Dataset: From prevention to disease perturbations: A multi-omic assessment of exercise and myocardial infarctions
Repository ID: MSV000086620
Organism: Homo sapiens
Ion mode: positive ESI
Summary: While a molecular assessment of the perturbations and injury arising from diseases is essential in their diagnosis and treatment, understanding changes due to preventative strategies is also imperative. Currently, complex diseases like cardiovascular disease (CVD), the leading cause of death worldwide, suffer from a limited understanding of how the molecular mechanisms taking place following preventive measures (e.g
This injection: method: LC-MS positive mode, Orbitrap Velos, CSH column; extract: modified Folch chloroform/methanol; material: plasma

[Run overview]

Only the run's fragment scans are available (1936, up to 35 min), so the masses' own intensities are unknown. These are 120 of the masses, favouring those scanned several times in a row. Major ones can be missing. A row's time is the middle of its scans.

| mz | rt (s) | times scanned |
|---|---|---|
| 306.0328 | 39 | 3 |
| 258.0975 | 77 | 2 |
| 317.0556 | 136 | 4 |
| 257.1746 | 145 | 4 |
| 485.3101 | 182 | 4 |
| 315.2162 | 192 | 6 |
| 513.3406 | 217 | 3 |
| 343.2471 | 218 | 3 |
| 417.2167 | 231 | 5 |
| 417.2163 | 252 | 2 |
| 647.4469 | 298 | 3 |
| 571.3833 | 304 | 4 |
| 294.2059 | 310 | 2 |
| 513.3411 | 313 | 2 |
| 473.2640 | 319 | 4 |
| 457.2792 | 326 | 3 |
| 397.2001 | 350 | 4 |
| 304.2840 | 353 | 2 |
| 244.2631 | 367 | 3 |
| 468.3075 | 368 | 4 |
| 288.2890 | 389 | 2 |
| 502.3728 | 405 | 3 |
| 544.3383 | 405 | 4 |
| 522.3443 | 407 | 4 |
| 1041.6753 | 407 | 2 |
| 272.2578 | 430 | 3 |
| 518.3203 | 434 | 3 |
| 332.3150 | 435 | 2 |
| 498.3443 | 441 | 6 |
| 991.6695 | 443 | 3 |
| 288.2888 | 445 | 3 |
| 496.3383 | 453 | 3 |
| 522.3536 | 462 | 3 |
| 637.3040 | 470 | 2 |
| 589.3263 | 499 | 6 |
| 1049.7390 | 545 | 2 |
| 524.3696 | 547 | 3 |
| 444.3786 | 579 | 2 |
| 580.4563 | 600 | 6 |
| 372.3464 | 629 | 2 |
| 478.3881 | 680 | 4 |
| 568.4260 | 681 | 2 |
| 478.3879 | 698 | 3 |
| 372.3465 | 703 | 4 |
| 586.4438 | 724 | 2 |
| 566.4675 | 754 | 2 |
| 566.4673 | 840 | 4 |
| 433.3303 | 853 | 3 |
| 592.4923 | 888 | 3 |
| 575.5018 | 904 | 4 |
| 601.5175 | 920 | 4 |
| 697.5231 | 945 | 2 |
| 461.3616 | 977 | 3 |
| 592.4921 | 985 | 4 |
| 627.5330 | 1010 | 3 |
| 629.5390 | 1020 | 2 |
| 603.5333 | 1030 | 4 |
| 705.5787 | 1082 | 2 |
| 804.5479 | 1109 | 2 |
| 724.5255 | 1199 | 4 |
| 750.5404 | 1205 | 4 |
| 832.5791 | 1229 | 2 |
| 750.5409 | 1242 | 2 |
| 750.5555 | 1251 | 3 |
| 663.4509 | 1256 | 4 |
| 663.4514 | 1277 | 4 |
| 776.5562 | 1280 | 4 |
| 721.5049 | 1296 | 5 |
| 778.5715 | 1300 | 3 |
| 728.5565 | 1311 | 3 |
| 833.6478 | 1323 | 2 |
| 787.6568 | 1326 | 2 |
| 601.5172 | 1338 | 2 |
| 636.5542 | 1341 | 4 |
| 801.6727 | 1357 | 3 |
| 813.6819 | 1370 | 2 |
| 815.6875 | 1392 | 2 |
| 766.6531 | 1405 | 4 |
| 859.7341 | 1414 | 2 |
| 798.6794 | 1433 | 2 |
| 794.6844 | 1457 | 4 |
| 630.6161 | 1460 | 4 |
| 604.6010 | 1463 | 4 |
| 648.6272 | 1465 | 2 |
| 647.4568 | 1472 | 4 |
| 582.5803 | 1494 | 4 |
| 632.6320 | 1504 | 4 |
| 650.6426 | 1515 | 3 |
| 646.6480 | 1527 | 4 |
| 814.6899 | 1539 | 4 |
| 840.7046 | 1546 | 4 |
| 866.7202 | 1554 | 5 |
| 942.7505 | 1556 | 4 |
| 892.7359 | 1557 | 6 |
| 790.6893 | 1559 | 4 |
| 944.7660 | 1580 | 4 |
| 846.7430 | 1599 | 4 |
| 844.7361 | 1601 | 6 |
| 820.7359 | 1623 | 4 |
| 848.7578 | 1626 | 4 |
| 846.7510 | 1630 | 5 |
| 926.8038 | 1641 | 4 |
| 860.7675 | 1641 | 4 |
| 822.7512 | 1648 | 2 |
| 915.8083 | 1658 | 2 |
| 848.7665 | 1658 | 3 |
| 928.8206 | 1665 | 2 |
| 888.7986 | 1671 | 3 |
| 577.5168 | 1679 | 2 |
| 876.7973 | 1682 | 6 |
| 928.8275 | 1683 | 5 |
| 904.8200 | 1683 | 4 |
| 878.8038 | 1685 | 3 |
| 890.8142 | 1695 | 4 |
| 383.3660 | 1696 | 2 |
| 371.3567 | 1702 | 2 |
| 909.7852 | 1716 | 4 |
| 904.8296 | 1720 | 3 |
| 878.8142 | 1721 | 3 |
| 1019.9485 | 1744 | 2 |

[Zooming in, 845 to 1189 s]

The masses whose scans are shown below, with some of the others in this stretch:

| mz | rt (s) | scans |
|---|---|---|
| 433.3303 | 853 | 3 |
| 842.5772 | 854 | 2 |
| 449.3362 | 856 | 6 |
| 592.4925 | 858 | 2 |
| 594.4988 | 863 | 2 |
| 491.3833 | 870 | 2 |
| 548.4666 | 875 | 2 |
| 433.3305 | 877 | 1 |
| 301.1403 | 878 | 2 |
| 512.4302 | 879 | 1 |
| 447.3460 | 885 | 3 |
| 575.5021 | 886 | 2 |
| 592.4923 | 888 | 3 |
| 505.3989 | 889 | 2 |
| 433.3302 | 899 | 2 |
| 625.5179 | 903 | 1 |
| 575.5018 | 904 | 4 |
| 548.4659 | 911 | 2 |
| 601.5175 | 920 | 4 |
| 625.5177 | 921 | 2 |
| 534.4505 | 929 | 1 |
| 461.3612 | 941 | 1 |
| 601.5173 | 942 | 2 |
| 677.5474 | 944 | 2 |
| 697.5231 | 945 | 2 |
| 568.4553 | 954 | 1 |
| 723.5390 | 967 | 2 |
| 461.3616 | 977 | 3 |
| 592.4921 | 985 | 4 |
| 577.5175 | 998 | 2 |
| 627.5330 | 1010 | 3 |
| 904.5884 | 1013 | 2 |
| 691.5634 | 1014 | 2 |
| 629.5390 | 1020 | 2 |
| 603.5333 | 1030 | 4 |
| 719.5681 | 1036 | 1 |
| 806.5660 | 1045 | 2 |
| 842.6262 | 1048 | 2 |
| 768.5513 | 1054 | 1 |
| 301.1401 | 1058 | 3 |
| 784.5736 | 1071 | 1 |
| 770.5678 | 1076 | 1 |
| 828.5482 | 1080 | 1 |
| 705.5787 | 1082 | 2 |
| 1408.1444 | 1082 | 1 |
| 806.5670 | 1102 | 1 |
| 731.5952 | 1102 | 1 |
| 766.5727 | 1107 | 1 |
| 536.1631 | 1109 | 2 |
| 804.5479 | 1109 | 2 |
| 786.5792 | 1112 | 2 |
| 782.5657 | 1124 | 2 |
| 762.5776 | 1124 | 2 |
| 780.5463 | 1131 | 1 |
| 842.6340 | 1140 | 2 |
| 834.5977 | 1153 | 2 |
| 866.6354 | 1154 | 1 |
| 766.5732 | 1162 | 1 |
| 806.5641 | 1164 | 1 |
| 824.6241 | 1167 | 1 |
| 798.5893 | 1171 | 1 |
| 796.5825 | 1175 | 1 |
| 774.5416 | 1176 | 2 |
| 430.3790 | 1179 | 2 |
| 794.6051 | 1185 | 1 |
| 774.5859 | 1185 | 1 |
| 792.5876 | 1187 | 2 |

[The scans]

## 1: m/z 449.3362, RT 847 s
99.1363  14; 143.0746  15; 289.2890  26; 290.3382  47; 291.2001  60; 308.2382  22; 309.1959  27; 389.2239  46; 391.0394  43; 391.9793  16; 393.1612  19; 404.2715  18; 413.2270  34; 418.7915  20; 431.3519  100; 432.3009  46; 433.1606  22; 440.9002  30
Best ion formula, uncertain: C26H45N2O4+. This scan alone may not settle the call. Some main peaks are unassigned, so the spectrum may be mixed.

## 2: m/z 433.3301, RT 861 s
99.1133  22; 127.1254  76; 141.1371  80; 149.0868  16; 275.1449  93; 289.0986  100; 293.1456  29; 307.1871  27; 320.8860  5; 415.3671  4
Best ion formula, uncertain: C27H45O4+. This scan alone may not settle the call. Some main peaks are unassigned, so the spectrum may be mixed.

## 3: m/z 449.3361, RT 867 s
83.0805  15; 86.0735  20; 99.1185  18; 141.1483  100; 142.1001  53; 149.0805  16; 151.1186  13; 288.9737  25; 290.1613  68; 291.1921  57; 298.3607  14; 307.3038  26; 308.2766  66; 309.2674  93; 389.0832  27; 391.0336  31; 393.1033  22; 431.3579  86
Best ion formula, uncertain: C26H45N2O4+. This scan alone may not settle the call. Some main peaks are unassigned, so the spectrum may be mixed.

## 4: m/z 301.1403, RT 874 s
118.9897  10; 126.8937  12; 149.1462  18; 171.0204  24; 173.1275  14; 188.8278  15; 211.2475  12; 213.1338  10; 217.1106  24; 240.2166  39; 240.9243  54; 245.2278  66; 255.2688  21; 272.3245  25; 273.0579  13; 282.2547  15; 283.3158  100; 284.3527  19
Best ion formula, uncertain: C16H22NaO4+. This scan alone may not settle the call.

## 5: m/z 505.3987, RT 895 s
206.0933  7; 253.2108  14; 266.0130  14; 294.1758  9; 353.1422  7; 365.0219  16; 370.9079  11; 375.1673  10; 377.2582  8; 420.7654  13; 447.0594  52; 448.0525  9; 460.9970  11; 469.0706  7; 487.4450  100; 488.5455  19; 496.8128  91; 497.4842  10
Best ion formula, uncertain: C30H53N2O4+. This scan alone may not settle the call. Some main peaks are unassigned, so the spectrum may be mixed.

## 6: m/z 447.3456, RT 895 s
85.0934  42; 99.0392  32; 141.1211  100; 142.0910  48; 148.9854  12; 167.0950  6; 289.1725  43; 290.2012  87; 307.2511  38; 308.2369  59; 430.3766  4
Best ion formula, uncertain: C28H47O4+. This scan alone may not settle the call. Some main peaks are unassigned, so the spectrum may be mixed.

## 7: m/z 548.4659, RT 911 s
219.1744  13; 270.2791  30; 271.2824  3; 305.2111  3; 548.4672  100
Level 4: C34H62NO4+.
Assigned peaks: 548.4672 = C34H62NO4+ precursor; 305.2111 = C19H29O3+; 270.2791 = C17H36NO+; 219.1744 = C15H23O+

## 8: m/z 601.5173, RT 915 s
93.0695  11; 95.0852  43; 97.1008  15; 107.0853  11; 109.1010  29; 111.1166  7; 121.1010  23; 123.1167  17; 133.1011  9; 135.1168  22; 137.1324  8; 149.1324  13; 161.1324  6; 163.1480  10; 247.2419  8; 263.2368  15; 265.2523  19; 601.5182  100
Likely formula C39H70O5 ([M+H-H2O]+, ion C39H69O4+). Confidence 0.84.
Assigned peaks: 601.5182 = C39H69O4+ precursor; 265.2523 = C18H33O+; 263.2368 = C18H31O+; 247.2419 = C18H31+; 163.1480 = C12H19+; 161.1324 = C12H17+; 149.1324 = C11H17+; 137.1324 = C10H17+; 135.1168 = C10H15+; 133.1011 = C10H13+; 123.1167 = C9H15+; 121.1010 = C9H13+; 111.1166 = C8H15+; 109.1010 = C8H13+; 107.0853 = C8H11+; 97.1008 = C7H13+; 95.0852 = C7H11+; 93.0695 = C7H9+

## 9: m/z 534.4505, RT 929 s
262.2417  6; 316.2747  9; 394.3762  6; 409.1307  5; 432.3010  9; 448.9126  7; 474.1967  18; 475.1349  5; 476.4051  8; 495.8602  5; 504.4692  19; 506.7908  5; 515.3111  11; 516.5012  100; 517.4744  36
Best ion formula, uncertain: C33H60NO4+. This scan alone may not settle the call. Some main peaks are unassigned, so the spectrum may be mixed.

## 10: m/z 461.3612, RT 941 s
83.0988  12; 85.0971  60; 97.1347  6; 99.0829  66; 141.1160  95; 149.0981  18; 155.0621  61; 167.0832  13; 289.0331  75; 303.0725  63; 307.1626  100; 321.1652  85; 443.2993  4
Composition C29H49O4+; not identified further. This scan alone may not settle the call. Some main peaks are unassigned, so the spectrum may be mixed.

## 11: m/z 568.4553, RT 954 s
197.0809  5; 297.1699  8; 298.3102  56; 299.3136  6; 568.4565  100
Level 4: C33H61NO6 | [M+H]+.
Assigned peaks: 568.4565 = C33H62NO6+ precursor; 298.3102 = C19H40NO+; 297.1699 = C16H25O5+; 197.0809 = C10H13O4+

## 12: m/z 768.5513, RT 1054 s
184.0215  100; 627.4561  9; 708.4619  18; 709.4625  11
Best ion formula, uncertain: C43H79NO8P+. This scan alone may not settle the call.

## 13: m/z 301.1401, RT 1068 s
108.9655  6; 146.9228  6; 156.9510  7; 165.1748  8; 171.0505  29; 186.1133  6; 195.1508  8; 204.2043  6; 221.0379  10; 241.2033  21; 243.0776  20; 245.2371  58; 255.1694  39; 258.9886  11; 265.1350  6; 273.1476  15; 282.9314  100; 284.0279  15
Best ion formula, uncertain: C16H22NaO4+. This scan alone may not settle the call.

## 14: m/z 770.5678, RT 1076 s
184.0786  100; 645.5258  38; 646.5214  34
Composition C43H81NO8P+; not identified further. This scan alone may not settle the call. Some main peaks are unassigned, so the spectrum may be mixed.

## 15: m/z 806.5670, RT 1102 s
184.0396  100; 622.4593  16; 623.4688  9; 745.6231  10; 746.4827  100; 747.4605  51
Best ion formula, uncertain: C46H81NO8P+. This scan alone may not settle the call.

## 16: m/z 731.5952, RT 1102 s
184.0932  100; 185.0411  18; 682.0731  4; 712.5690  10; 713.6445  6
Best ion formula, uncertain: C41H82N2O6P+. The selected precursor is its M+2 isotope peak.

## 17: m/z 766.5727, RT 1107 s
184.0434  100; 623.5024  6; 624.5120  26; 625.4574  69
Best ion formula, uncertain: C44H81NO7P+. Confidence 0.81.
Assigned peaks: 625.4574 = C36H66O6P+; 624.5120 = C37H71NO4P+

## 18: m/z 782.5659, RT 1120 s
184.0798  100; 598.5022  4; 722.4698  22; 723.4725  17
Best ion formula, uncertain: C44H81NO8P+.

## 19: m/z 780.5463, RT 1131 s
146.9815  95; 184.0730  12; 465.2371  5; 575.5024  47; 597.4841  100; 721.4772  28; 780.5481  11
Likely formula C42H80NO8P ([M+Na]+, ion C42H80NNaO8P+). Confidence 0.83. Likely class: Glycerophospholipids.
Assigned peaks: 780.5481 = C42H80NNaO8P+ precursor; 721.4772 = C39H71NaO8P+; 465.2371 = C23H39NaO6P+; 146.9815 = C2H5NaO4P+

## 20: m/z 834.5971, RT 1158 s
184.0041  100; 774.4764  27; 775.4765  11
Best ion formula, uncertain: C48H85NO8P+. This scan alone may not settle the call.

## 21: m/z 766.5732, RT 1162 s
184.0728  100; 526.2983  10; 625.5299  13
Lipid: PC O-36:5 (C44H80NO7P, [M+H]+).
Assigned peaks: 625.5299 = C38H74O4P+; 184.0728 = C5H15NO4P+

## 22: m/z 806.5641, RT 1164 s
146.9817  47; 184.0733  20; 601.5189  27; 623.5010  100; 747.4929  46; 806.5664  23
Likely the lipid PC 36:3 (C44H82NO8P, [M+Na]+). Confidence 0.84.
Assigned peaks: 806.5664 = C44H82NNaO8P+ precursor; 747.4929 = C41H73NaO8P+; 601.5189 = C39H69O4+; 146.9817 = C2H5NaO4P+

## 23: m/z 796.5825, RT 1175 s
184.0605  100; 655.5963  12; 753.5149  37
Best ion formula, uncertain: C45H83NO8P+.
Assigned peaks: 184.0605 = C8H10NO4+

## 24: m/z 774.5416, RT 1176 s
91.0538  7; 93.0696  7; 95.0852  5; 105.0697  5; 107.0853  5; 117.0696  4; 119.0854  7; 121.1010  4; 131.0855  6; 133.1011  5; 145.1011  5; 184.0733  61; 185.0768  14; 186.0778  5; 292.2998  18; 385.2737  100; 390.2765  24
Composition C45H77NO7P+; not identified further. Confidence 1.00.
Assigned peaks: 390.2765 = C20H41NO4P+; 385.2737 = C25H37O3+; 292.2998 = C20H38N+; 184.0733 = C5H15NO4P+; 145.1011 = C11H13+; 133.1011 = C10H13+; 131.0855 = C10H11+; 121.1010 = C9H13+; 119.0854 = C9H11+; 117.0696 = C9H9+; 107.0853 = C8H11+; 105.0697 = C8H9+; 95.0852 = C7H11+; 93.0696 = C7H9+; 91.0538 = C7H7+

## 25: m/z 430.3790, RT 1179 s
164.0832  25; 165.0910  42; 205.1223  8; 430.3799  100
Low-mass fragments fit 165.0910 C10H13O2+. Formula candidates: C25H53NO2P+, score 0.09. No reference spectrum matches.

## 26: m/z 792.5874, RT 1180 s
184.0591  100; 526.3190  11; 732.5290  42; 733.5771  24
Best ion formula, uncertain: C46H83NO7P+.

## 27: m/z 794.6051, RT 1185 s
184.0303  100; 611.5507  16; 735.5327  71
Best ion formula, uncertain: C46H85NO7P+. This scan alone may not settle the call. Confidence 0.71.
Assigned peaks: 735.5327 = C43H76O7P+; 611.5507 = C38H76O3P+

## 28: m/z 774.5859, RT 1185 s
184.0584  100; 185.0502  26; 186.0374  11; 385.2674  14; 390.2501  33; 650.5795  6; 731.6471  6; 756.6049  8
Best ion formula, uncertain: C46H80NO8+. This scan alone may not settle the call. Confidence 0.71.

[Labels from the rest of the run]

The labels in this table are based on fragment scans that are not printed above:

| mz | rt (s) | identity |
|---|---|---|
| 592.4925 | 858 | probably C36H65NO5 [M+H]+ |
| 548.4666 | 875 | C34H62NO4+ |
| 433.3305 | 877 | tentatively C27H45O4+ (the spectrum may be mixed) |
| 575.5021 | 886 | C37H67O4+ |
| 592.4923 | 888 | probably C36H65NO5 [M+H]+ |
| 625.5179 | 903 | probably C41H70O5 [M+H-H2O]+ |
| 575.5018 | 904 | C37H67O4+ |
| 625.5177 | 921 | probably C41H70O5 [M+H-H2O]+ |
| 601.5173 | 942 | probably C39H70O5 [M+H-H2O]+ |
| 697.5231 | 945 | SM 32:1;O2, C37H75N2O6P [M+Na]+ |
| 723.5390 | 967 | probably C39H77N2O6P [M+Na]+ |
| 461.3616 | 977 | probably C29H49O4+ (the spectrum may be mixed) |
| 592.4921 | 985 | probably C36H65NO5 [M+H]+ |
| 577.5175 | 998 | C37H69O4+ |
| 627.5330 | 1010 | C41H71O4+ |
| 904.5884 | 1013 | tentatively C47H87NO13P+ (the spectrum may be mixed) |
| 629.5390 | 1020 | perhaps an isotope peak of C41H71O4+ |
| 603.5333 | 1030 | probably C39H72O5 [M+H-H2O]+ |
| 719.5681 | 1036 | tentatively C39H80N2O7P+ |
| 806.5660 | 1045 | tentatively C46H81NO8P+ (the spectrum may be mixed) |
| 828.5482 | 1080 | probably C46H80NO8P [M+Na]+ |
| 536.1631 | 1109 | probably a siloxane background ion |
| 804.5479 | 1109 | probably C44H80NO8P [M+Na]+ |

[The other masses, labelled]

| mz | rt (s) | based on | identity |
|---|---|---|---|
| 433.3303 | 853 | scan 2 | tentatively C27H45O4+ (the spectrum may be mixed) |
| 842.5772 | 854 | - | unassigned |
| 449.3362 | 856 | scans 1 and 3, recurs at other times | tentatively C26H45N2O4+ (the spectrum may be mixed) (perhaps background, or a peak's tail) |
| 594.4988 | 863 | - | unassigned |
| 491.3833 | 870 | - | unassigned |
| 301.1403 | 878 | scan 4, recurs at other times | tentatively C16H22NaO4+ (perhaps background, or a peak's tail) |
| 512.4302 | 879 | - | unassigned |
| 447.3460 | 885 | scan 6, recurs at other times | tentatively C28H47O4+ (the spectrum may be mixed) (perhaps background, or a peak's tail) |
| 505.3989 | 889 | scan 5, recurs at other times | tentatively C30H53N2O4+ (the spectrum may be mixed) (perhaps background, or a peak's tail) |
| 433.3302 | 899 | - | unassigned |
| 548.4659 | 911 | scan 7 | C34H62NO4+ |
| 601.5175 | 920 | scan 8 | probably C39H70O5 [M+H-H2O]+ |
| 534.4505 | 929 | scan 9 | tentatively C33H60NO4+ (the spectrum may be mixed) |
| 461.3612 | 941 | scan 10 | probably C29H49O4+ (the spectrum may be mixed) |
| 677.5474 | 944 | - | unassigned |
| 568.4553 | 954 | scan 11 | probably C33H61NO6 [M+H]+ |
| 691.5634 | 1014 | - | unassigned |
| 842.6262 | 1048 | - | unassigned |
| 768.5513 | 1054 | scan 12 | tentatively C43H79NO8P+ |
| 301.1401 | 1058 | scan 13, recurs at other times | tentatively C16H22NaO4+ (perhaps background, or a peak's tail) |
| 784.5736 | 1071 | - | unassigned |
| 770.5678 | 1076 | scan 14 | probably C43H81NO8P+ (the spectrum may be mixed) |
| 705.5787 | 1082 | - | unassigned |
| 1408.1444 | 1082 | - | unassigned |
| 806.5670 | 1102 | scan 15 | tentatively C46H81NO8P+ |
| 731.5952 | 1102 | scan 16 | perhaps an isotope peak of C41H82N2O6P+ |
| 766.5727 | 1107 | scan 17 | tentatively C44H81NO7P+ |
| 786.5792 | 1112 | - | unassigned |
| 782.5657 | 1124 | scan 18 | tentatively C44H81NO8P+ |
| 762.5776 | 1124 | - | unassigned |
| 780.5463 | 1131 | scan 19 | probably C42H80NO8P [M+Na]+ |
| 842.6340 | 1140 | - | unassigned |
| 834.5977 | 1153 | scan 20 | tentatively C48H85NO8P+ |
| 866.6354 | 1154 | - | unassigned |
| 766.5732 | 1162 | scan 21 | PC O-36:5, C44H80NO7P [M+H]+ |
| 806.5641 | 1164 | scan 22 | likely PC 36:3, C44H82NO8P [M+Na]+ |
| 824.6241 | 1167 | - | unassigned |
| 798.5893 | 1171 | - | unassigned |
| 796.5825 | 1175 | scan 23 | tentatively C45H83NO8P+ |
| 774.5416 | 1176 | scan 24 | C45H77NO7P+ |
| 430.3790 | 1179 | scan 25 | unassigned |
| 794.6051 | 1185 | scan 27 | tentatively C46H85NO7P+ |
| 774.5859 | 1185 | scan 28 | tentatively C46H80NO8+ |
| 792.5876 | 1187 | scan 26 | tentatively C46H83NO7P+ |